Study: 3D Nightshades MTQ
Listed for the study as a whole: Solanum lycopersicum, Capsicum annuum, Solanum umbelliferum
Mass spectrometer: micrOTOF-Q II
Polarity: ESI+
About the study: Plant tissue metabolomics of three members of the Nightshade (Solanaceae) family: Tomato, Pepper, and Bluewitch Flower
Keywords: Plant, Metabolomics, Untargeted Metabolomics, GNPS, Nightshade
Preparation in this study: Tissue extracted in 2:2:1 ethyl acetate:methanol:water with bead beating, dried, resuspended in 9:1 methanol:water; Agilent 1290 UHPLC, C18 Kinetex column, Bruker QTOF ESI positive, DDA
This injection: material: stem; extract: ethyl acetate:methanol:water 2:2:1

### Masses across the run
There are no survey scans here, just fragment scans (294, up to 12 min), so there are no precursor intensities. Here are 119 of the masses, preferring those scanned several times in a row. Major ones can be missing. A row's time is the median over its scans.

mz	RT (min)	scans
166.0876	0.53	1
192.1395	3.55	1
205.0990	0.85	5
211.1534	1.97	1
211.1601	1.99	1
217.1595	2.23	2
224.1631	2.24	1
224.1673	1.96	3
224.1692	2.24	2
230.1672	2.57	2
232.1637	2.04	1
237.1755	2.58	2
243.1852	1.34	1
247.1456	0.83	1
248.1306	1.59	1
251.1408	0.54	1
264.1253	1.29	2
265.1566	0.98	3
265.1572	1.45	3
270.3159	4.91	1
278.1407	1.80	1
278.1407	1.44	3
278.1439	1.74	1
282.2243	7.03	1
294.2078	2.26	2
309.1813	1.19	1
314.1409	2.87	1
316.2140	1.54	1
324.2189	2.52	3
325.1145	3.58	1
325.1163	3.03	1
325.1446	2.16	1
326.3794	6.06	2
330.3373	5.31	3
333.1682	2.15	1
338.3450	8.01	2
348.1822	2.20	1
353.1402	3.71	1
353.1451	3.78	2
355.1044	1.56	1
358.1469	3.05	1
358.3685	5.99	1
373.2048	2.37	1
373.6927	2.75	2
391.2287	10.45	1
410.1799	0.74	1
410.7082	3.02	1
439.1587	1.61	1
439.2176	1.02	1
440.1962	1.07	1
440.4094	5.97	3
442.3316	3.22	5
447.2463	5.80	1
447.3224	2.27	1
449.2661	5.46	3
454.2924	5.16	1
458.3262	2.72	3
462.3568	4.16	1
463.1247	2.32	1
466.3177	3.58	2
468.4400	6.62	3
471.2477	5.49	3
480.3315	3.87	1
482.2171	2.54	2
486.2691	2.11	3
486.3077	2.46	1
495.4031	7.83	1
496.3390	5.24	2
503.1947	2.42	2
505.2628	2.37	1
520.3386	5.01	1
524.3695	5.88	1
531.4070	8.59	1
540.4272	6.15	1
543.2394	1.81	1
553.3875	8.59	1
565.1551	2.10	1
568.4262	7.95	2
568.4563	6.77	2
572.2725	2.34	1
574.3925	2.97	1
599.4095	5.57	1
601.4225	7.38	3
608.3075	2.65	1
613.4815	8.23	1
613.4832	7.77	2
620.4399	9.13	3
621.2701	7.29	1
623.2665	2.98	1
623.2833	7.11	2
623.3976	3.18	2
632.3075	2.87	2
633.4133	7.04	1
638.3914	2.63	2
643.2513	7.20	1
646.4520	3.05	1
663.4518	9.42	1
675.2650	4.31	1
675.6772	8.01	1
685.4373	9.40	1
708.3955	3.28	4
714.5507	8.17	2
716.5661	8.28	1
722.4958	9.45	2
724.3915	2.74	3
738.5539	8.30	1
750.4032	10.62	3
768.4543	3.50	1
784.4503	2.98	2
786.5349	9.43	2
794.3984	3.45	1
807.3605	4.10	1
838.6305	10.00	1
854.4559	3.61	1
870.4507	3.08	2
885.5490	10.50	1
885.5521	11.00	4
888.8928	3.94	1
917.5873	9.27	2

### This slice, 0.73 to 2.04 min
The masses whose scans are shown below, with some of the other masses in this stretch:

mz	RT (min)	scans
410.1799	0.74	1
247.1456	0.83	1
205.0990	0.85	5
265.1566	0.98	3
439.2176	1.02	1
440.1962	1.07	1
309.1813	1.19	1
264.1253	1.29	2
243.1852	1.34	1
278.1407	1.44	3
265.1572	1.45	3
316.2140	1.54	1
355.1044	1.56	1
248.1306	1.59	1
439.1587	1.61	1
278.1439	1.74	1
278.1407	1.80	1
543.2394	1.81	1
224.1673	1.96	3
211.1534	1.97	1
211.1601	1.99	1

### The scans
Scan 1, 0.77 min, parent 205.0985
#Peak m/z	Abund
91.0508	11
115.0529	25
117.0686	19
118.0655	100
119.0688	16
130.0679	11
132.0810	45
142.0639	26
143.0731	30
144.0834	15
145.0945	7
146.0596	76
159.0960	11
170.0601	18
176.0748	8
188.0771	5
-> [M+H]+ of Tryptophan (C11H12N2O2); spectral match. NC(Cc1c[nH]c2ccccc12)C(=O)O.
Peaks: 91.0508 = C2H7N2O2+ | 115.0529 = C9H7+ (C2H6N2O2 lost) | 117.0686 = C9H9+ (C2H4N2O2 lost) | 118.0655 = C8H8N+ from *c1c[nH]c2ccccc12 | 132.0810 = C9H10N+ from *Cc1c[nH]c2ccccc12 | 142.0639 = C10H8N+ (CH5NO2 lost) | 146.0596 = C9H8NO+ (C2H5NO lost) | 170.0601 = C11H8NO+ (H2O + NH3 lost)

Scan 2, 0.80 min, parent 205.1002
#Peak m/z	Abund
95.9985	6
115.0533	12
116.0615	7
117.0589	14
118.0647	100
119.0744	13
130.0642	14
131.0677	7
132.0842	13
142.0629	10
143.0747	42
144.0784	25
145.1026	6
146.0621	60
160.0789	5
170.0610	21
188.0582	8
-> C11H13N2O2+; most likely C11H12N2O2 as [M+H]+. No structure assigned.
Structure candidates for C11H12N2O2 [M+H]+, most likely first: 20% Tryptophan, NC(Cc1c[nH]c2ccccc12)C(=O)O | 80% something else
Peaks: 115.0533 = C9H7+ (C2H6N2O2 lost) | 118.0647 = C8H8N+ (C3H5NO2 lost) | 130.0642 = C9H8N+ (C2H5NO2 lost) | 146.0621 = C9H8NO+ (C2H5NO lost) | 170.0610 = C11H8NO+ (H2O + NH3 lost)

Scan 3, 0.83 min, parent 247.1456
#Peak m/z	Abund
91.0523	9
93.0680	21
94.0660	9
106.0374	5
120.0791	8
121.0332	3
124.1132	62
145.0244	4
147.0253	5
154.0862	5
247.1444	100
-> Formula candidates: C14H19N2O2+ 0.56. Top candidate: [M+H]+ of C14H18N2O2. Under C14H19N2O2+: assigned product ions: 154.0862 C8H12NO2+, 124.1132 C8H14N+, 94.0660 C6H8N+, 93.0680 C2H9N2O2+, 91.0523 C2H7N2O2+.

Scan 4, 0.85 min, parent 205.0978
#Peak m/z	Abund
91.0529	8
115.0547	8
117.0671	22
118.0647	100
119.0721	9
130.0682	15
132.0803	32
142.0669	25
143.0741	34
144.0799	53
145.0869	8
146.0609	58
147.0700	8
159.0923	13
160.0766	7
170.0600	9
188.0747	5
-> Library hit: Tryptophan; C11H12N2O2; [M+H]+; NC(Cc1c[nH]c2ccccc12)C(=O)O. Belongs to Organoheterocyclic compounds / Indoles and derivatives.
Peaks: 91.0529 = C7H7+ | 115.0547 = C9H7+ (C2H6N2O2 lost) | 117.0671 = C4H9N2O2+ (C7H4 lost) | 118.0647 = C8H8N+ from *c1c[nH]c2ccccc12 | 132.0803 = C9H10N+ from *Cc1c[nH]c2ccccc12 | 142.0669 = C10H8N+ (CH5NO2 lost) | 144.0799 = C10H10N+ (CH3NO2 lost) | 146.0609 = C9H8NO+ (C2H5NO lost) | 159.0923 = C10H11N2+ tryptophan immonium | 170.0600 = C11H8NO+ (H2O + NH3 lost)

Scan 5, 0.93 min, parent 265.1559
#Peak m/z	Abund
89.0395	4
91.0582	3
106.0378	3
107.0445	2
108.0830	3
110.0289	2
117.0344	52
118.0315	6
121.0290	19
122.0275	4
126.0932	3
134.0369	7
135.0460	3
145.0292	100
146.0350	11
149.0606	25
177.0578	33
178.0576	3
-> C14H20N2O3, [M+H]+: Feruloylputrescine or an isomer (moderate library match). COc1cc(C=CC(=O)NCCCCN)ccc1O.
Peaks: 89.0395 = C7H5+ | 117.0344 = C8H5O+ | 135.0460 = C8H7O2+ | 145.0292 = C9H5O2+ | 149.0606 = C9H9O2+

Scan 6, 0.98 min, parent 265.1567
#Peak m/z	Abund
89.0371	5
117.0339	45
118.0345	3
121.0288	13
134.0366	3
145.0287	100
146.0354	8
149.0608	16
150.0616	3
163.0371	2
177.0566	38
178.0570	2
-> C14H20N2O3, seen as [M+H]+. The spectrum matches Feruloylputrescine, COc1cc(C=CC(=O)NCCCCN)ccc1O (MSI level 2).
Peaks: 89.0371 = C7H5+ | 117.0339 = C8H5O+ | 145.0287 = C9H5O2+ | 149.0608 = C9H9O2+ from *C=Cc1ccc(O)c(OC)c1 | 177.0566 = C10H9O3+ feruloyl acylium

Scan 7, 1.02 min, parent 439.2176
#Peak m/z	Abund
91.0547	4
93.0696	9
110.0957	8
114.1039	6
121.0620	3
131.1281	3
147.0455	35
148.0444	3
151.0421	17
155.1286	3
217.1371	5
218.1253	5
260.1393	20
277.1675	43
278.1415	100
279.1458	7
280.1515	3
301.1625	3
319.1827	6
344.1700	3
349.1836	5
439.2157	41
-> Best ion formula, uncertain: C20H31N4O7+.
Peaks: 93.0696 = C7H9+ | 110.0957 = C7H12N+ | 114.1039 = C5H12N3+ | 147.0455 = C9H7O2+ | 260.1393 = C14H18N3O2+ | 277.1675 = C14H21N4O2+ | 278.1415 = C15H20NO4+ | 439.2157 = C20H31N4O7+ precursor

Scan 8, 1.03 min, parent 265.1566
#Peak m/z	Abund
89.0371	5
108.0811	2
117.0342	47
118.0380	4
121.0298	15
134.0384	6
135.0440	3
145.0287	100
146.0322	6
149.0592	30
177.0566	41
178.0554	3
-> Level 2: Feruloylputrescine | C14H20N2O3 | [M+H]+ | COc1cc(C=CC(=O)NCCCCN)ccc1O. Class: Phenylpropanoids and polyketides > Cinnamic acids and derivatives.
Peaks: 89.0371 = C7H5+ | 117.0342 = C8H5O+ | 145.0287 = C9H5O2+ | 149.0592 = C9H9O2+ from *C=Cc1ccc(O)c(OC)c1 | 177.0566 = C10H9O3+ feruloyl acylium

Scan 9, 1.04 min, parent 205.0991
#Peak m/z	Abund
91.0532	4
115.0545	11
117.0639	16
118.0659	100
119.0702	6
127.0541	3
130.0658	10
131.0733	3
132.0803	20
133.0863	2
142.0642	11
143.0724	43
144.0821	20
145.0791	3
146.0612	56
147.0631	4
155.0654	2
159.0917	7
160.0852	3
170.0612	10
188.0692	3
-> [M+H]+ of Tryptophan (C11H12N2O2); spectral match. NC(Cc1c[nH]c2ccccc12)C(=O)O.
Peaks: 91.0532 = C7H7+ | 115.0545 = C9H7+ (C2H6N2O2 lost) | 118.0659 = C8H8N+ from *c1c[nH]c2ccccc12 | 127.0541 = C10H7+ (CH6N2O2 lost) | 130.0658 = C9H8N+ indolylmethyl (quinolinium) | 132.0803 = C9H10N+ from *Cc1c[nH]c2ccccc12 | 142.0642 = C10H8N+ (CH5NO2 lost) | 144.0821 = C10H10N+ (CH3NO2 lost) | 146.0612 = C9H8NO+ (C2H5NO lost) | 159.0917 = C10H11N2+ tryptophan immonium | 170.0612 = C11H8NO+ (H2O + NH3 lost)

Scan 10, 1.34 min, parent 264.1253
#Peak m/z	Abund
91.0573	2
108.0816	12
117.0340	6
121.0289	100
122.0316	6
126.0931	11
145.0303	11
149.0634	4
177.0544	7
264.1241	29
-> C14H18NO4+; most likely C14H17NO4 as [M+H]+. No structure assigned.
Peaks: 108.0816 = C7H10N+ | 117.0340 = C8H5O+ | 121.0289 = C7H5O2+ | 126.0931 = C7H12NO+ | 145.0303 = C9H5O2+ | 177.0544 = C10H9O3+ (C4H9NO lost) | 264.1241 = C14H18NO4+ precursor

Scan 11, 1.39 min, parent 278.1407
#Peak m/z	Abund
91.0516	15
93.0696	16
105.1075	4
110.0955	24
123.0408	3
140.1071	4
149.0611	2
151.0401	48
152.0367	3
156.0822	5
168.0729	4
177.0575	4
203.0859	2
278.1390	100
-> Tentative: Convolidine (C15H19NO4, [M+H]+), C1CC2CC(OC(=O)c3ccc(O)c(OC)c3)CC1N2, or a close isomer.
Peaks: 93.0696 = C7H9+ | 110.0955 = C7H12N+ | 151.0401 = C8H7O3+ | 278.1390 = C15H20NO4+ precursor

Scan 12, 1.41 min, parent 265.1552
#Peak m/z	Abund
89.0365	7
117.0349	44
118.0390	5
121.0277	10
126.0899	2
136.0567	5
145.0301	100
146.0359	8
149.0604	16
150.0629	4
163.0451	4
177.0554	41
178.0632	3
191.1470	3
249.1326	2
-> C14H20N2O3, [M+H]+: Feruloylputrescine or an isomer (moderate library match). Oc1ccc(C=CC(=O)NCCCCN)cc1OC. Class: Phenylpropanoids and polyketides / Cinnamic acids and derivatives.
Peaks: 89.0365 = C2H5N2O2+ | 117.0349 = C8H5O+ | 145.0301 = C9H5O2+ | 149.0604 = C9H9O2+ | 177.0554 = C10H9O3+ (C4H12N2 lost)

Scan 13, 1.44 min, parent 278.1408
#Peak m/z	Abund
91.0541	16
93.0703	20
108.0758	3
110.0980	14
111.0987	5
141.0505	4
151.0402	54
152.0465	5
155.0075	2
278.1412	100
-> [M+H]+ of Convolidine (C15H19NO4); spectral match. C(=O)(OC1CC2CCC(C1)N2)c1ccc(O)c(OC)c1. Belongs to Benzenoids > Benzene and substituted derivatives.
Peaks: 91.0541 = C7H7+ | 93.0703 = C7H9+ | 110.0980 = C7H12N+ from *C1CC2CCC(C1)N2 | 151.0402 = C8H7O3+ from *C(=O)c1ccc(O)c(OC)c1 | 278.1412 = C15H20NO4+ precursor

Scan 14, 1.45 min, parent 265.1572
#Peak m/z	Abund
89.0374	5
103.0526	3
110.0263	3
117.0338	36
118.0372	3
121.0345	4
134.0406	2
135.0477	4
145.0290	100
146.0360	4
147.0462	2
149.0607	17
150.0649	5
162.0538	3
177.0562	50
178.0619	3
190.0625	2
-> C14H20N2O3, seen as [M+H]+. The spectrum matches Feruloylputrescine, COc1cc(C=CC(=O)NCCCCN)ccc1O (MSI level 2). Class: Phenylpropanoids and polyketides / Cinnamic acids and derivatives.
Peaks: 89.0374 = C7H5+ | 103.0526 = C8H7+ | 117.0338 = C8H5O+ | 145.0290 = C9H5O2+ | 149.0607 = C9H9O2+ from *C=Cc1ccc(O)c(OC)c1 | 177.0562 = C10H9O3+ feruloyl acylium

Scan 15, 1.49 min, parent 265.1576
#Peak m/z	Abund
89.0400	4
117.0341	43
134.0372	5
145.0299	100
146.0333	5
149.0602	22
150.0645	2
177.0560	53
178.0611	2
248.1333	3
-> C14H20N2O3, seen as [M+H]+; assigned to Feruloylputrescine, COc1cc(C=CC(=O)NCCCCN)ccc1O. Likely class: Cinnamic acids and derivatives.
Structure candidates for C14H20N2O3 [M+H]+, most likely first: 96% Feruloylputrescine, COc1cc(C=CC(=O)NCCCCN)ccc1O | 4% something else
Peaks: 117.0341 = C8H5O+ | 145.0299 = C9H5O2+ | 149.0602 = C9H9O2+ from *C=Cc1ccc(O)c(OC)c1 | 177.0560 = C10H9O3+ feruloyl acylium

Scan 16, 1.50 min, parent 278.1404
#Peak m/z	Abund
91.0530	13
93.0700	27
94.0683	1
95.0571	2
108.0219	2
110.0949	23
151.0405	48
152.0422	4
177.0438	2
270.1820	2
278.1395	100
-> [M+H]+, C15H19NO4, COc1cc(C(=O)OC2CC3CCC(C2)N3)ccc1O, Convolidine [level 2].
Peaks: 91.0530 = C7H7+ | 93.0700 = C7H9+ | 110.0949 = C7H12N+ from *C1CC2CCC(C1)N2 | 151.0405 = C8H7O3+ from *C(=O)c1ccc(O)c(OC)c1 | 278.1395 = C15H20NO4+ precursor

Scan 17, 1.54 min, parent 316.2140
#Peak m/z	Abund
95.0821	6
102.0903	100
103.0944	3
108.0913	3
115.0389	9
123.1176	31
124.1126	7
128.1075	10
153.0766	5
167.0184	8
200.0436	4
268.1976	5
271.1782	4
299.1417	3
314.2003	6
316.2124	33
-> C16H30NO5+; most likely C16H29NO5 as [M+H]+. No structure assigned.
Structure candidates for C16H29NO5 [M+H]+, most likely first: 11% COC(=O)CCC(=O)OCCN1C(C)(C)CC(O)CC1(C)C | 3% CC1(C)CC(OC(=O)CCCC(=O)O)CC(C)(C)N1CCO (in silico) | 3% COC(=O)CCC(=O)OC1CC(C)(C)N(CCO)C(C)(C)C1 (in silico) | 83% something else
Peaks: 102.0903 = C5H12NO+ | 115.0389 = C5H7O3+ | 123.1176 = C9H15+ | 124.1126 = C8H14N+ | 128.1075 = C7H14NO+ | 153.0766 = C5H13O5+ | 316.2124 = C16H30NO5+ precursor

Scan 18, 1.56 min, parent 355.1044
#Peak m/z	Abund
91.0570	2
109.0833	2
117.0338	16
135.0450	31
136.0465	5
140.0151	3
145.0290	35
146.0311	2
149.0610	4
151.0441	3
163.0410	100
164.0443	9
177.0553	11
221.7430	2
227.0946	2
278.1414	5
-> Level 2: Chlorogenic Acid | C16H18O9 | [M+H]+ | C1C(O)C(O)C(OC(=O)C=Cc2ccc(O)c(O)c2)CC1(O)C(=O)O Could also be Cryptochlorogenic acid (O=C(C=Cc1ccc(O)c(O)c1)OC1C(O)CC(O)(C(=O)O)CC1O). Belongs to Organooxygen compounds.
Peaks: 117.0338 = C8H5O+ | 135.0450 = C8H7O2+ | 145.0290 = C9H5O2+ | 163.0410 = C9H7O3+

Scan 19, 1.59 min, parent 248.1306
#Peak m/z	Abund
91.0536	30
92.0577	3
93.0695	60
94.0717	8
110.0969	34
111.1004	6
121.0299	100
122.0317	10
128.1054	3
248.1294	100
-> C14H18NO3+; most likely C14H17NO3 as [M+H]+. No structure assigned. Likely class: Benzene and substituted derivatives.
Structure candidates for C14H17NO3 [M+H]+, most likely first: 10% [(1S,5R)-8-azabicyclo[3.2.1]octan-3-yl] 4-hydroxybenzoate, O=C(OC1CC2CCC(C1)N2)c1ccc(O)cc1 (in silico) | 6% O=C(OC1CC2CCC(C1)N2)c1cccc(O)c1 (in silico) | 3% O=C(OC1CC2CCC(C1)N2)c1ccccc1O (in silico) | 81% something else
Peaks: 91.0536 = C7H7+ | 93.0695 = C7H9+ | 110.0969 = C7H12N+ | 121.0299 = C7H5O2+ | 248.1294 = C14H18NO3+ precursor

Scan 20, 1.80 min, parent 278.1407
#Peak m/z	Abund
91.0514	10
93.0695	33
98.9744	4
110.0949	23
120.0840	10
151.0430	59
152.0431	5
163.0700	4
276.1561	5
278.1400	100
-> Level 3: C15H19NO4 | [M+H]+ | Convolidine or isomer | COc1cc(C(=O)OC2CC3CCC(C2)N3)ccc1O. Belongs to Benzenoids > Benzene and substituted derivatives.
Peaks: 93.0695 = C7H9+ | 110.0949 = C7H12N+ | 278.1400 = C15H20NO4+ precursor

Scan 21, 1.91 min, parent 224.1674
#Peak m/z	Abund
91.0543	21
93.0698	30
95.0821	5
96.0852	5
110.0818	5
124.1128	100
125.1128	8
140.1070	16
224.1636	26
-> [M+H]+ of C13H21NO2; a weak lead is Tropigline, CC=C(C)C(=O)OC1CC2CCC(C1)N2C or something close to it. This scan alone may not settle the call.
Structure candidates for C13H21NO2 [M+H]+, most likely first: 42% Tropigline, CC=C(C)C(=O)OC1CC2CCC(C1)N2C | 4% CC=C(C)C(=O)OC12CCCC(CC1)N2C | 54% something else
Peaks: 91.0543 = C7H7+ | 93.0698 = C7H9+ | 124.1128 = C8H14N+ | 140.1070 = C8H14NO+ (C5H8O lost) | 224.1636 = C13H22NO2+ precursor

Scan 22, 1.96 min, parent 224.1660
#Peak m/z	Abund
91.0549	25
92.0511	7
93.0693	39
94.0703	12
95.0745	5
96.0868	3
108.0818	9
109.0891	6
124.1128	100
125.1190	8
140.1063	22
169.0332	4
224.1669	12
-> Tentatively Tropigline, CC=C(C)C(=O)OC1CC2CCC(C1)N2C (C13H21NO2, [M+H]+).
Structure candidates for C13H21NO2 [M+H]+, most likely first: 51% Tropigline, CC=C(C)C(=O)OC1CC2CCC(C1)N2C | 4% CC=C(C)C(=O)OC12CCCC(CC1)N2C | 45% something else
Peaks: 91.0549 = C7H7+ | 92.0511 = C6H6N+ | 93.0693 = C7H9+ | 108.0818 = C7H10N+ | 124.1128 = C8H14N+ | 140.1063 = C8H14NO+ (C5H8O lost) | 224.1669 = C13H22NO2+ precursor

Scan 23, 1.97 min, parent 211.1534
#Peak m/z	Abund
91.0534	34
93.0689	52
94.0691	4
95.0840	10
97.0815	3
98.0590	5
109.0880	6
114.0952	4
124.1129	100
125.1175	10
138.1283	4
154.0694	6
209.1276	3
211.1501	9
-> Formula candidates: C10H19N4O+ 0.10.

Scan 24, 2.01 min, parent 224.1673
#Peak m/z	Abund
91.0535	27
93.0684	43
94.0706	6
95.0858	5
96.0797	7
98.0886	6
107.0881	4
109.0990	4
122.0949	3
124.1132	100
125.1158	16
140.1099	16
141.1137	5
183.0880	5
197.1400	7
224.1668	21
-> [M+H]+ of C13H21NO2; a weak lead is Tropigline, CC=C(C)C(=O)OC1CC2CCC(C1)N2C or something close to it. This scan alone may not settle the call.
Structure candidates for C13H21NO2 [M+H]+, most likely first: 42% Tropigline, CC=C(C)C(=O)OC1CC2CCC(C1)N2C | 4% CC=C(C)C(=O)OC12CCCC(CC1)N2C | 54% something else
Peaks: 91.0535 = C7H7+ | 93.0684 = C7H9+ | 95.0858 = C7H11+ | 96.0797 = C6H10N+ | 124.1132 = C8H14N+ | 224.1668 = C13H22NO2+ precursor

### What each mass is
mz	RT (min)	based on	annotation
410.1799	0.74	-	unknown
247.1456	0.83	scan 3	unknown
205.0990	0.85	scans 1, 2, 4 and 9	putatively Tryptophan, C11H12N2O2 [M+H]+
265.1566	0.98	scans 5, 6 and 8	putatively Feruloylputrescine, C14H20N2O3 [M+H]+
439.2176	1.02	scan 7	tentatively C20H31N4O7+
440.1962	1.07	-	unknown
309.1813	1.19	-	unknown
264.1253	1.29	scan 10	probably C14H17NO4 [M+H]+
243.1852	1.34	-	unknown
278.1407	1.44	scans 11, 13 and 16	putatively Convolidine, C15H19NO4 [M+H]+
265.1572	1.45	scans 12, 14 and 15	putatively Feruloylputrescine, C14H20N2O3 [M+H]+
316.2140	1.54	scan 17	probably C16H29NO5 [M+H]+
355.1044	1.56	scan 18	putatively Chlorogenic Acid or an isomer, C16H18O9 [M+H]+
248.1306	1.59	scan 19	probably C14H17NO3 [M+H]+
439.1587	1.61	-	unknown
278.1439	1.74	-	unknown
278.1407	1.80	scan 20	tentatively Convolidine or an isomer, C15H19NO4 [M+H]+
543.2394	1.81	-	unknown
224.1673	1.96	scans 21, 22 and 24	tentatively Tropigline or an isomer, C13H21NO2 [M+H]+
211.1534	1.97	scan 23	unknown
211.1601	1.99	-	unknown